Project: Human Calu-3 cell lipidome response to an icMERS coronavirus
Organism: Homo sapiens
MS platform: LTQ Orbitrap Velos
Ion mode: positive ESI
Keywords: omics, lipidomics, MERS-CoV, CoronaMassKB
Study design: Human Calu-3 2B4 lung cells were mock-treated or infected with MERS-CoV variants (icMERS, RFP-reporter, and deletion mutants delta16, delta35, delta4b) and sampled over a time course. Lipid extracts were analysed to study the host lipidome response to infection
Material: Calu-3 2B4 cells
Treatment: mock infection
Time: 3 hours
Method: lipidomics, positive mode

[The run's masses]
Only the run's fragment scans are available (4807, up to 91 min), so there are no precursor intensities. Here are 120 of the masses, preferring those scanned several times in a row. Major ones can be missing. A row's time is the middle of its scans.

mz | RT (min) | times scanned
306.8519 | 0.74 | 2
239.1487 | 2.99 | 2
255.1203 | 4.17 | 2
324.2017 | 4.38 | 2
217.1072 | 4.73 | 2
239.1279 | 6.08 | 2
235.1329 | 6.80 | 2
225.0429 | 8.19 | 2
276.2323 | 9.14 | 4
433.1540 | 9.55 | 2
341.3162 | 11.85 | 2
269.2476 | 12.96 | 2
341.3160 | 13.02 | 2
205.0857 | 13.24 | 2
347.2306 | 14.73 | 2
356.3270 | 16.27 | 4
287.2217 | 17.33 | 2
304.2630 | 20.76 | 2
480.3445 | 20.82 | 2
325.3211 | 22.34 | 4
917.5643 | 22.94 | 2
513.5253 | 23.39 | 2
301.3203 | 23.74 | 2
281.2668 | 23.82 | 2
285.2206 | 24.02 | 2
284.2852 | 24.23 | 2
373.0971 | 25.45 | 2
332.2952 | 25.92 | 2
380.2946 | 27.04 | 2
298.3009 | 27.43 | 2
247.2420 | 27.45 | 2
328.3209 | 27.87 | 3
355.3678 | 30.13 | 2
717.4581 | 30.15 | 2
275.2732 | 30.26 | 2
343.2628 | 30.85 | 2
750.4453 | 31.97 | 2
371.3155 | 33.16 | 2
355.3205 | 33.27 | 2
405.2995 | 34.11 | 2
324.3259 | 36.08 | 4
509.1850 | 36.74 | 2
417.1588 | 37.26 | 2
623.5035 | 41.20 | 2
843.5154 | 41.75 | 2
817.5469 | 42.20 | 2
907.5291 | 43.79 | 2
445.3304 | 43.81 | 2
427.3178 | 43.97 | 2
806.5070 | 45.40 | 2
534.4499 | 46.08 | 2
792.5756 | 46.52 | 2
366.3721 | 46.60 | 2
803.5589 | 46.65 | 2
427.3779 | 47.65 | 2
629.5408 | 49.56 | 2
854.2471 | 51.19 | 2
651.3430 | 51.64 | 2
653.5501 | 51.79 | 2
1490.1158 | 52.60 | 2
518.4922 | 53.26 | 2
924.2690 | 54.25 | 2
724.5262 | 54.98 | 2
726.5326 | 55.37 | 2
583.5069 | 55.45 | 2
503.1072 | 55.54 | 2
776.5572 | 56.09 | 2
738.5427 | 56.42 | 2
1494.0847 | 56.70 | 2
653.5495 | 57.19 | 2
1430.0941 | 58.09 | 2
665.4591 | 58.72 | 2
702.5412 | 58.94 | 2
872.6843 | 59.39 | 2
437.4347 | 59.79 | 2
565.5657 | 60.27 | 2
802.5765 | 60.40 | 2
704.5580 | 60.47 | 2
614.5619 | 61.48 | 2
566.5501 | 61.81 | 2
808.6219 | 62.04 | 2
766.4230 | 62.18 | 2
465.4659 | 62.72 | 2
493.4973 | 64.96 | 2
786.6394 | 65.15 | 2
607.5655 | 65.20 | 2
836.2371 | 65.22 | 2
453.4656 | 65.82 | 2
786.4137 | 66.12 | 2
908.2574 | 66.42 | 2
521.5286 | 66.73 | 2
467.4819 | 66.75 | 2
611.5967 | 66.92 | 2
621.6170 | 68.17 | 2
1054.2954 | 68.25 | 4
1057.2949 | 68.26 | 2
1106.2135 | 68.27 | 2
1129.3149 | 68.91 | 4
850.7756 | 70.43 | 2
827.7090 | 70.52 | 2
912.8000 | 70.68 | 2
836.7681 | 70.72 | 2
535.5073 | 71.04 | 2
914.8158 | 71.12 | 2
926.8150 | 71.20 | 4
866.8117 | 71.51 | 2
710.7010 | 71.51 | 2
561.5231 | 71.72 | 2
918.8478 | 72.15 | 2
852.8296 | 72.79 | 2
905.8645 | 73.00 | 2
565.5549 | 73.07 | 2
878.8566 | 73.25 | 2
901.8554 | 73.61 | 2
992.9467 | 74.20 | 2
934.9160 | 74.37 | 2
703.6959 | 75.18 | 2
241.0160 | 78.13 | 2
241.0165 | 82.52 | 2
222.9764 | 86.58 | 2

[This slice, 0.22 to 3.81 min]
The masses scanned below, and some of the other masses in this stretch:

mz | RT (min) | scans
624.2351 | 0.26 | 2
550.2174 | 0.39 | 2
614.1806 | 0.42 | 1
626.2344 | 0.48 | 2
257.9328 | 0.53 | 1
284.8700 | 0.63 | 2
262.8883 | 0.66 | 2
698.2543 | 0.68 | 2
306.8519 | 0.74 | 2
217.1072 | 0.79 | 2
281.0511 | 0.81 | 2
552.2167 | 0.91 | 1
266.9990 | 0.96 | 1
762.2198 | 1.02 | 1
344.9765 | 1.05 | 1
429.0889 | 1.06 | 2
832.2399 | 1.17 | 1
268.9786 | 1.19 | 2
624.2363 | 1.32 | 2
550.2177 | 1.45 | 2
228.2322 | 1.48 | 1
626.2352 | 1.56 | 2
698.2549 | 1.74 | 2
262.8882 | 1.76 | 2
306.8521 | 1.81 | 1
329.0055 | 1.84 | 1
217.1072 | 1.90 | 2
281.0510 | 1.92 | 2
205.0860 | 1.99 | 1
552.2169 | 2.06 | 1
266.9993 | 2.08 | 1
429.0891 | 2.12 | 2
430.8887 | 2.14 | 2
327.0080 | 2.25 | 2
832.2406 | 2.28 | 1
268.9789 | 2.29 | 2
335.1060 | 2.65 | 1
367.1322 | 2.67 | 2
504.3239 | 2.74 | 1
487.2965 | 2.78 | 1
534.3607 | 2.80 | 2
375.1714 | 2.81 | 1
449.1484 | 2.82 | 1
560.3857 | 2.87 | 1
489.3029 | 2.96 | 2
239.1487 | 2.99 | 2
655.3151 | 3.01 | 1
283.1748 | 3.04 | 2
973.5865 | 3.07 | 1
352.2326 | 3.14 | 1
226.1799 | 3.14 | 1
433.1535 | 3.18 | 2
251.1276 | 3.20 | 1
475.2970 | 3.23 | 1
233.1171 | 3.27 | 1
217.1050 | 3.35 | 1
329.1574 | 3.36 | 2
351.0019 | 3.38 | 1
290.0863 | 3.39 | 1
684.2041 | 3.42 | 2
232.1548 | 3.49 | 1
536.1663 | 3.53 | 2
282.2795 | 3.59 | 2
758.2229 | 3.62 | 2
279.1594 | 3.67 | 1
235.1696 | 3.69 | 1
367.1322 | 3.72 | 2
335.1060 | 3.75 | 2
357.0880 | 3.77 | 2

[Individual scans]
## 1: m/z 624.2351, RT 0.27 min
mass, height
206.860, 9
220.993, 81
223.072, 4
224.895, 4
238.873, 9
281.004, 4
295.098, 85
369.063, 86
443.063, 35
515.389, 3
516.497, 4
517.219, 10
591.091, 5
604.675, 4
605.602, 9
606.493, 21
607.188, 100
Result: Reads as siloxane background ion. A better scan would help confirm this.

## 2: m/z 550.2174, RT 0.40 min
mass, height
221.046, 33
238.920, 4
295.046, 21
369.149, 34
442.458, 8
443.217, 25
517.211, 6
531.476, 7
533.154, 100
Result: Reads as siloxane background ion. A better scan would help confirm this.

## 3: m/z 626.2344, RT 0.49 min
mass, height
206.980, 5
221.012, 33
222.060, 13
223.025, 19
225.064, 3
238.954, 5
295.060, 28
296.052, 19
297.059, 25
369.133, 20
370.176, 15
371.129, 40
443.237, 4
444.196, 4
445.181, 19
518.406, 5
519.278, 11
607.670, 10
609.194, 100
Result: Reads as siloxane background ion. A better scan would help confirm this.

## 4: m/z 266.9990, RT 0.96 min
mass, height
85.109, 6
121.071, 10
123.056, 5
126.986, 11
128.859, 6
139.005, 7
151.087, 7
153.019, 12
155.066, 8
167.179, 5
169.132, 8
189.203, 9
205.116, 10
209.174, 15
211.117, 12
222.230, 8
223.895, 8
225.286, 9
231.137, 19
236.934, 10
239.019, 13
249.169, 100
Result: Formula: undetermined. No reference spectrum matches.

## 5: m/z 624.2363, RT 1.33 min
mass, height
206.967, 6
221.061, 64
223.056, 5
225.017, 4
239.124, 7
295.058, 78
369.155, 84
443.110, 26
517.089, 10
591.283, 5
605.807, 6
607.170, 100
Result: Reads as siloxane background ion. A better scan would help confirm this.

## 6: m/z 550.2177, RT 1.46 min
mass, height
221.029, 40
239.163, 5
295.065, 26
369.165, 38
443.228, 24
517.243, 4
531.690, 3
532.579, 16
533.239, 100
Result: Reads as siloxane background ion. A better scan would help confirm this.

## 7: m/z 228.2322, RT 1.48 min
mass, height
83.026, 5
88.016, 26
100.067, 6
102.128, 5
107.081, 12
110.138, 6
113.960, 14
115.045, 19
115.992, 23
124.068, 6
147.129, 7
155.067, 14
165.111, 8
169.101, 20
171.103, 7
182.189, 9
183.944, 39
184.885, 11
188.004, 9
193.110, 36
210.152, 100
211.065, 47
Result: By mass alone: 102.128 C6H16N+. Formula: undetermined. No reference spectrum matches.

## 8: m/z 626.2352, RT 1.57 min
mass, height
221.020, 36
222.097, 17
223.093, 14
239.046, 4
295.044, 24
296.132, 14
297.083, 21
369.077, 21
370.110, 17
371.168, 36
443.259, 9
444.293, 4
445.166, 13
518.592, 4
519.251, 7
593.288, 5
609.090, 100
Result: Reads as siloxane background ion. A better scan would help confirm this.

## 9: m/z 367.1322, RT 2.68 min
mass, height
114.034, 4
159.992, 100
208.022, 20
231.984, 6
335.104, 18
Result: The ion is C17H23N2O5S+. A better scan would help confirm this. Some main peaks are unassigned, so the spectrum may be mixed.

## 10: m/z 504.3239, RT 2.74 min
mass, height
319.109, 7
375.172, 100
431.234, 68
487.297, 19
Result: Tentative composition C29H47NO4P+.
Peak assignments:
m/z 319.109 C17H20O4P+
m/z 375.172 C21H28O4P+
m/z 431.234 C25H36O4P+
m/z 487.297 C29H44O4P+
Structure candidates for C29H43O4P [M+NH4]+, most likely first:
0.47 CC(C)(C)c1cc2c(c(C(C)(C)C)c1)OP(=O)(O)Oc1c(cc(C(C)(C)C)cc1C(C)(C)C)C2
0.53 none of these

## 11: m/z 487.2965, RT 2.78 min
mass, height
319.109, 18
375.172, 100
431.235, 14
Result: [M+H]+ of C29H43O4P; best candidate, uncertain: CC(C)(C)c1cc2c(c(C(C)(C)C)c1)OP(=O)(O)Oc1c(cc(C(C)(C)C)cc1C(C)(C)C)C2. Likely class: Organic phosphoric acids and derivatives.
Peak assignments:
m/z 319.109 C17H20O4P+
m/z 375.172 C21H28O4P+
m/z 431.235 C25H36O4P+
Structure candidates for C29H43O4P [M+H]+, most likely first:
0.54 CC(C)(C)c1cc2c(c(C(C)(C)C)c1)OP(=O)(O)Oc1c(cc(C(C)(C)C)cc1C(C)(C)C)C2
0.04 CC(C)(C)c1ccc2c(C(C)(C)C)c1Cc1c(C(C)(C)C)ccc(c1C(C)(C)C)OP(=O)(O)O2
0.04 COP1(=O)Oc2c(cc(C(C)(C)C)cc2C(C)(C)C)-c2cc(C(C)(C)C)cc(C(C)(C)C)c2O1
0.04 CC(C)(C)c1cc2c(c(C(C)(C)C)c1)Cc1c(cc(C(C)(C)C)cc1C(C)(C)C)OP(=O)(O)O2
0.34 none of these

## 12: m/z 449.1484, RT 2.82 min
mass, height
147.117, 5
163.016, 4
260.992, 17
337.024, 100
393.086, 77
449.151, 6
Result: [M+H]+ of C19H30O8P2; best candidate, uncertain: CC(C)(C)c1ccc(OP2(=O)OCC3(COP(=O)(O)OC3)CO2)c(C(C)(C)C)c1.
Peak assignments:
m/z 147.117 C11H15+
m/z 163.016 C5H8O4P+
m/z 260.992 C5H11O8P2+
m/z 337.024 C11H15O8P2+
m/z 393.086 C15H23O8P2+
m/z 449.151 C19H31O8P2+ (precursor)
Structure candidates for C19H30O8P2 [M+H]+, most likely first:
0.52 CC(C)(C)c1ccc(OP2(=O)OCC3(COP(=O)(O)OC3)CO2)c(C(C)(C)C)c1
0.48 none of these

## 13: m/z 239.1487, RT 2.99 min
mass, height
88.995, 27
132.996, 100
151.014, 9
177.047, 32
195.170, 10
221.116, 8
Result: The ion is C10H23O6+. A better scan would help confirm this. Some main peaks are unassigned, so the spectrum may be mixed.

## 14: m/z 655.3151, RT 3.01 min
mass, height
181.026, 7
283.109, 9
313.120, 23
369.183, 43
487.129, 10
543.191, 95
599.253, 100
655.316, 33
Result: Mass differences fit C4H8 to 599.253. Formula candidates: C33H53O9P2+ 0.29; C38H49NaO6P+ 0.08. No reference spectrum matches.

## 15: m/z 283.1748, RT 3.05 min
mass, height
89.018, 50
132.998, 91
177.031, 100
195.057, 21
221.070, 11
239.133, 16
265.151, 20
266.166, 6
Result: The ion is C12H27O7+. A better scan would help confirm this. Some main peaks are unassigned, so the spectrum may be mixed.

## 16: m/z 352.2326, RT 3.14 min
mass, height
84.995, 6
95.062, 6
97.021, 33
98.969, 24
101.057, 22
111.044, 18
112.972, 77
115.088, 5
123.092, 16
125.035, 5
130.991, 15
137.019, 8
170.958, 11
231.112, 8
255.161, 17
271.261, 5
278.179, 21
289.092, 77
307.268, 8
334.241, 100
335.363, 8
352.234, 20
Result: Tentative composition C16H34NO7+. A better scan would help confirm this. Some main peaks are unassigned, so the spectrum may be mixed.

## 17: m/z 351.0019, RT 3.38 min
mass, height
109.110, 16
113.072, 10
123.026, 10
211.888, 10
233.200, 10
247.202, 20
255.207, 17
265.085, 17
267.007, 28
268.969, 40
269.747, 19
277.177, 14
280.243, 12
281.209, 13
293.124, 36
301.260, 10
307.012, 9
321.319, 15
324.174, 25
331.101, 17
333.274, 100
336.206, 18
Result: Likely salt cluster ion: C8H12O8Na5+. A better scan would help confirm this.

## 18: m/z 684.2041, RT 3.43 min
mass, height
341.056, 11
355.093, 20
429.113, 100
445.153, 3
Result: Reads as siloxane background ion. A better scan would help confirm this.

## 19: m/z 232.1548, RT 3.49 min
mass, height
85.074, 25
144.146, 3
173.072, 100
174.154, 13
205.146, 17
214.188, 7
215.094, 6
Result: Tentative composition C11H22NO4+. A better scan would help confirm this. Some main peaks are unassigned, so the spectrum may be mixed.

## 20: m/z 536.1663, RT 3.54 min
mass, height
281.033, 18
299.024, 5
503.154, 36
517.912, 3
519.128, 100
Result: Reads as siloxane background ion. A better scan would help confirm this.

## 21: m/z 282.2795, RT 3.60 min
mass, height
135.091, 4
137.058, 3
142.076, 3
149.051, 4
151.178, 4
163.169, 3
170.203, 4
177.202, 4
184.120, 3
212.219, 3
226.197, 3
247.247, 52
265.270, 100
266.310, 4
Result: The ion is C18H36NO+. A better scan would help confirm this. Some main peaks are unassigned, so the spectrum may be mixed.

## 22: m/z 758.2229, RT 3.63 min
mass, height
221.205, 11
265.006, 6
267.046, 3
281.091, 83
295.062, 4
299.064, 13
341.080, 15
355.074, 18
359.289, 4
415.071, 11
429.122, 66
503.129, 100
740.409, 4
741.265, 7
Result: Reads as siloxane background ion. A better scan would help confirm this.

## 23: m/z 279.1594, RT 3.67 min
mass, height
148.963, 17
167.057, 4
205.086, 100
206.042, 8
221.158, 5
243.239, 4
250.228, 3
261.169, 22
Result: The ion is C16H23O4+. Likely class: Benzene and substituted derivatives. A better scan would help confirm this.
Peak assignments:
m/z 205.086 C12H13O3+
Structure candidates for C16H22O4 [M+H]+, most likely first:
0.12 Dibutyl phthalate, CCCCOC(=O)c1ccccc1C(=O)OCCCC
0.04 Octyl hydrogen phthalate, CCCCCCCCOC(=O)c1ccccc1C(=O)O
0.04 Diisobutyl phthalate, CC(C)COC(=O)c1ccccc1C(=O)OCC(C)C
0.80 none of these

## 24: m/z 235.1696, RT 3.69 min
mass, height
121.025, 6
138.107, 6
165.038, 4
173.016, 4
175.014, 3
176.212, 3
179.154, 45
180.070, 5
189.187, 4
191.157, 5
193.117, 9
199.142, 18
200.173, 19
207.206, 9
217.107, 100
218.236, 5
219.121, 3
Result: Tentative composition C15H23O2+. A better scan would help confirm this. Some main peaks are unassigned, so the spectrum may be mixed.

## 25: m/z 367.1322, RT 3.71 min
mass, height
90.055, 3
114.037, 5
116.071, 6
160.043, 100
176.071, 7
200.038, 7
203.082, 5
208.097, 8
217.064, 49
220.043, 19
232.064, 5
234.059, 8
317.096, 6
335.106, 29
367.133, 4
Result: Likely COC(=O)C(NC(=O)Cc1ccccc1)C1NC(C(=O)O)C(C)(C)S1 (C17H22N2O5S, [M+H]+). Likely class: Carboxylic acids and derivatives.
Peak assignments:
m/z 114.037 C5H8NS+
m/z 116.071 C5H10NO2+
m/z 160.043 C6H10NO2S+ from *C1NC(C(=O)O)C(C)(C)S1
m/z 176.071 C10H10NO2+
m/z 200.038 C8H10NO3S+
m/z 203.082 C11H11N2O2+
m/z 208.097 C11H14NO3+ from *C(NC(=O)Cc1ccccc1)C(=O)OC
m/z 220.043 C11H10NO2S+
m/z 232.064 C9H14NO4S+ from *C(C(=O)OC)C1NC(C(=O)O)C(C)(C)S1
m/z 234.059 C12H12NO2S+
m/z 317.096 C16H17N2O3S+
m/z 335.106 C16H19N2O4S+
m/z 367.133 C17H23N2O5S+ (precursor)
Structure candidates for C17H22N2O5S [M+H]+, most likely first:
0.72 COC(=O)C(NC(=O)Cc1ccccc1)C1NC(C(=O)O)C(C)(C)S1
0.28 none of these

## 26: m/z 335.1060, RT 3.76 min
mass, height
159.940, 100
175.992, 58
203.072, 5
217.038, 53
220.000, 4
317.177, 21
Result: The ion is C16H19N2O4S+. A better scan would help confirm this.

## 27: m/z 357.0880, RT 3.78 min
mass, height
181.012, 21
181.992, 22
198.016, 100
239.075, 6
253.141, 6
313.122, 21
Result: Tentative composition C16H18N2NaO4S+.
Peak assignments:
m/z 198.016 C9H5NNaO3+

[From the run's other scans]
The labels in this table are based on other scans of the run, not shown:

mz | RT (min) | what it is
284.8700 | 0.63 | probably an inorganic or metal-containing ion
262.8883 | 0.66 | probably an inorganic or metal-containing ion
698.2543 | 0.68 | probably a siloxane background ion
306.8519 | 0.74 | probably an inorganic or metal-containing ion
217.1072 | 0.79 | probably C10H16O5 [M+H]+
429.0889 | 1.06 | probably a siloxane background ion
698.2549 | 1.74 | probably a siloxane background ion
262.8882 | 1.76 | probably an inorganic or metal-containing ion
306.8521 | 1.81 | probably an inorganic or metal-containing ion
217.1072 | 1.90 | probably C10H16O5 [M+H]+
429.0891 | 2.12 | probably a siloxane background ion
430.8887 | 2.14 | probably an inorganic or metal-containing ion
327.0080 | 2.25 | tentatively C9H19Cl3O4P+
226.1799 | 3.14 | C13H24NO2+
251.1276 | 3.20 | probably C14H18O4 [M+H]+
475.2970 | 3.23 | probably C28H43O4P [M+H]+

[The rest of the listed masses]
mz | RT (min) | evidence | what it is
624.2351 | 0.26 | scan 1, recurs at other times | probably a siloxane background ion (perhaps background, or a peak's tail)
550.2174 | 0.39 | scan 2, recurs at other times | probably a siloxane background ion (perhaps background, or a peak's tail)
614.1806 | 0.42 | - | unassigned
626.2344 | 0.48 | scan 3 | probably a siloxane background ion
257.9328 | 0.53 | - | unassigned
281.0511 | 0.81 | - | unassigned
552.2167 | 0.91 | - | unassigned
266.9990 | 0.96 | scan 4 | unassigned
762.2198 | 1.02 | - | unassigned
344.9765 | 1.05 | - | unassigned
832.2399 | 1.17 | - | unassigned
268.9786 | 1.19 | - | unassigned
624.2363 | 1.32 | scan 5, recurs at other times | probably a siloxane background ion (perhaps background, or a peak's tail)
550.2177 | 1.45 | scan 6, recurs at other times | probably a siloxane background ion (perhaps background, or a peak's tail)
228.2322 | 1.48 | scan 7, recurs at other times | unassigned (perhaps background, or a peak's tail)
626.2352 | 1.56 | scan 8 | probably a siloxane background ion
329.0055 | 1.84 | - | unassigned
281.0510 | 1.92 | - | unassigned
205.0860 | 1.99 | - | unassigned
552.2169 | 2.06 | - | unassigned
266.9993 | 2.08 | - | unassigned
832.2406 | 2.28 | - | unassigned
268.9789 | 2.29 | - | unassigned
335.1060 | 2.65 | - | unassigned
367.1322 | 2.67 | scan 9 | probably C17H23N2O5S+ (the spectrum may be mixed)
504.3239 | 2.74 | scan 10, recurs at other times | tentatively C29H47NO4P+ (perhaps background, or a peak's tail)
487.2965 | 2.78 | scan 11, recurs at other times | tentatively CC(C)(C)c1cc2c(c(C(C)(C)C)c1)OP(=O)(O)Oc1c(cc(C(C)(C)C)cc1C(C)(C)C)C2, C29H43O4P [M+H]+, usually a lab contaminant (perhaps background, or a peak's tail)
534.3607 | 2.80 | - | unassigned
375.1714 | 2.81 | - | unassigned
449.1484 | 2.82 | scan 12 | tentatively CC(C)(C)c1ccc(OP2(=O)OCC3(COP(=O)(O)OC3)CO2)c(C(C)(C)C)c1, C19H30O8P2 [M+H]+, usually a lab contaminant
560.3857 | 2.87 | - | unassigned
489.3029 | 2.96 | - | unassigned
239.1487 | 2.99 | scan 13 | probably C10H23O6+ (the spectrum may be mixed)
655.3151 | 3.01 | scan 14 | unassigned
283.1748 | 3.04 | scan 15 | probably C12H27O7+ (the spectrum may be mixed)
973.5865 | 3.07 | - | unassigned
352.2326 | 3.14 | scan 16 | tentatively C16H34NO7+ (the spectrum may be mixed)
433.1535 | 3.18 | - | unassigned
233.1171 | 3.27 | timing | probably [M+H-H2O]+ of the molecule that gives 251.1276 (C14H18O4)
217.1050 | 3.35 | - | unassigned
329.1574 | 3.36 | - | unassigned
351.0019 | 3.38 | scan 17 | probably a salt cluster ion
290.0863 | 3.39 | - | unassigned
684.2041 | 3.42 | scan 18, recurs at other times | probably a siloxane background ion (perhaps background, or a peak's tail)
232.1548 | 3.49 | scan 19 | tentatively C11H22NO4+ (the spectrum may be mixed)
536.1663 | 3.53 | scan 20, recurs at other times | probably a siloxane background ion (perhaps background, or a peak's tail)
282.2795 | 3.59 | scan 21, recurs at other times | probably C18H36NO+ (the spectrum may be mixed) (perhaps background, or a peak's tail)
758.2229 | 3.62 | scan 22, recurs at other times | probably a siloxane background ion (perhaps background, or a peak's tail)
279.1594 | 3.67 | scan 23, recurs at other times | probably C16H23O4+ (perhaps background, or a peak's tail)
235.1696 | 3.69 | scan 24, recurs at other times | tentatively C15H23O2+ (the spectrum may be mixed) (perhaps background, or a peak's tail)
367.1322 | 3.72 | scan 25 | likely COC(=O)C(NC(=O)Cc1ccccc1)C1NC(C(=O)O)C(C)(C)S1, C17H22N2O5S [M+H]+
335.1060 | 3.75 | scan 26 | probably C16H19N2O4S+
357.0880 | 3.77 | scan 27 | tentatively C16H18N2NaO4S+

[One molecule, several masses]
- At 3.20 min, 2 masses probably come from one molecule, C14H18O4: 251.1276 [M+H]+ and 233.1171 [M+H-H2O]+.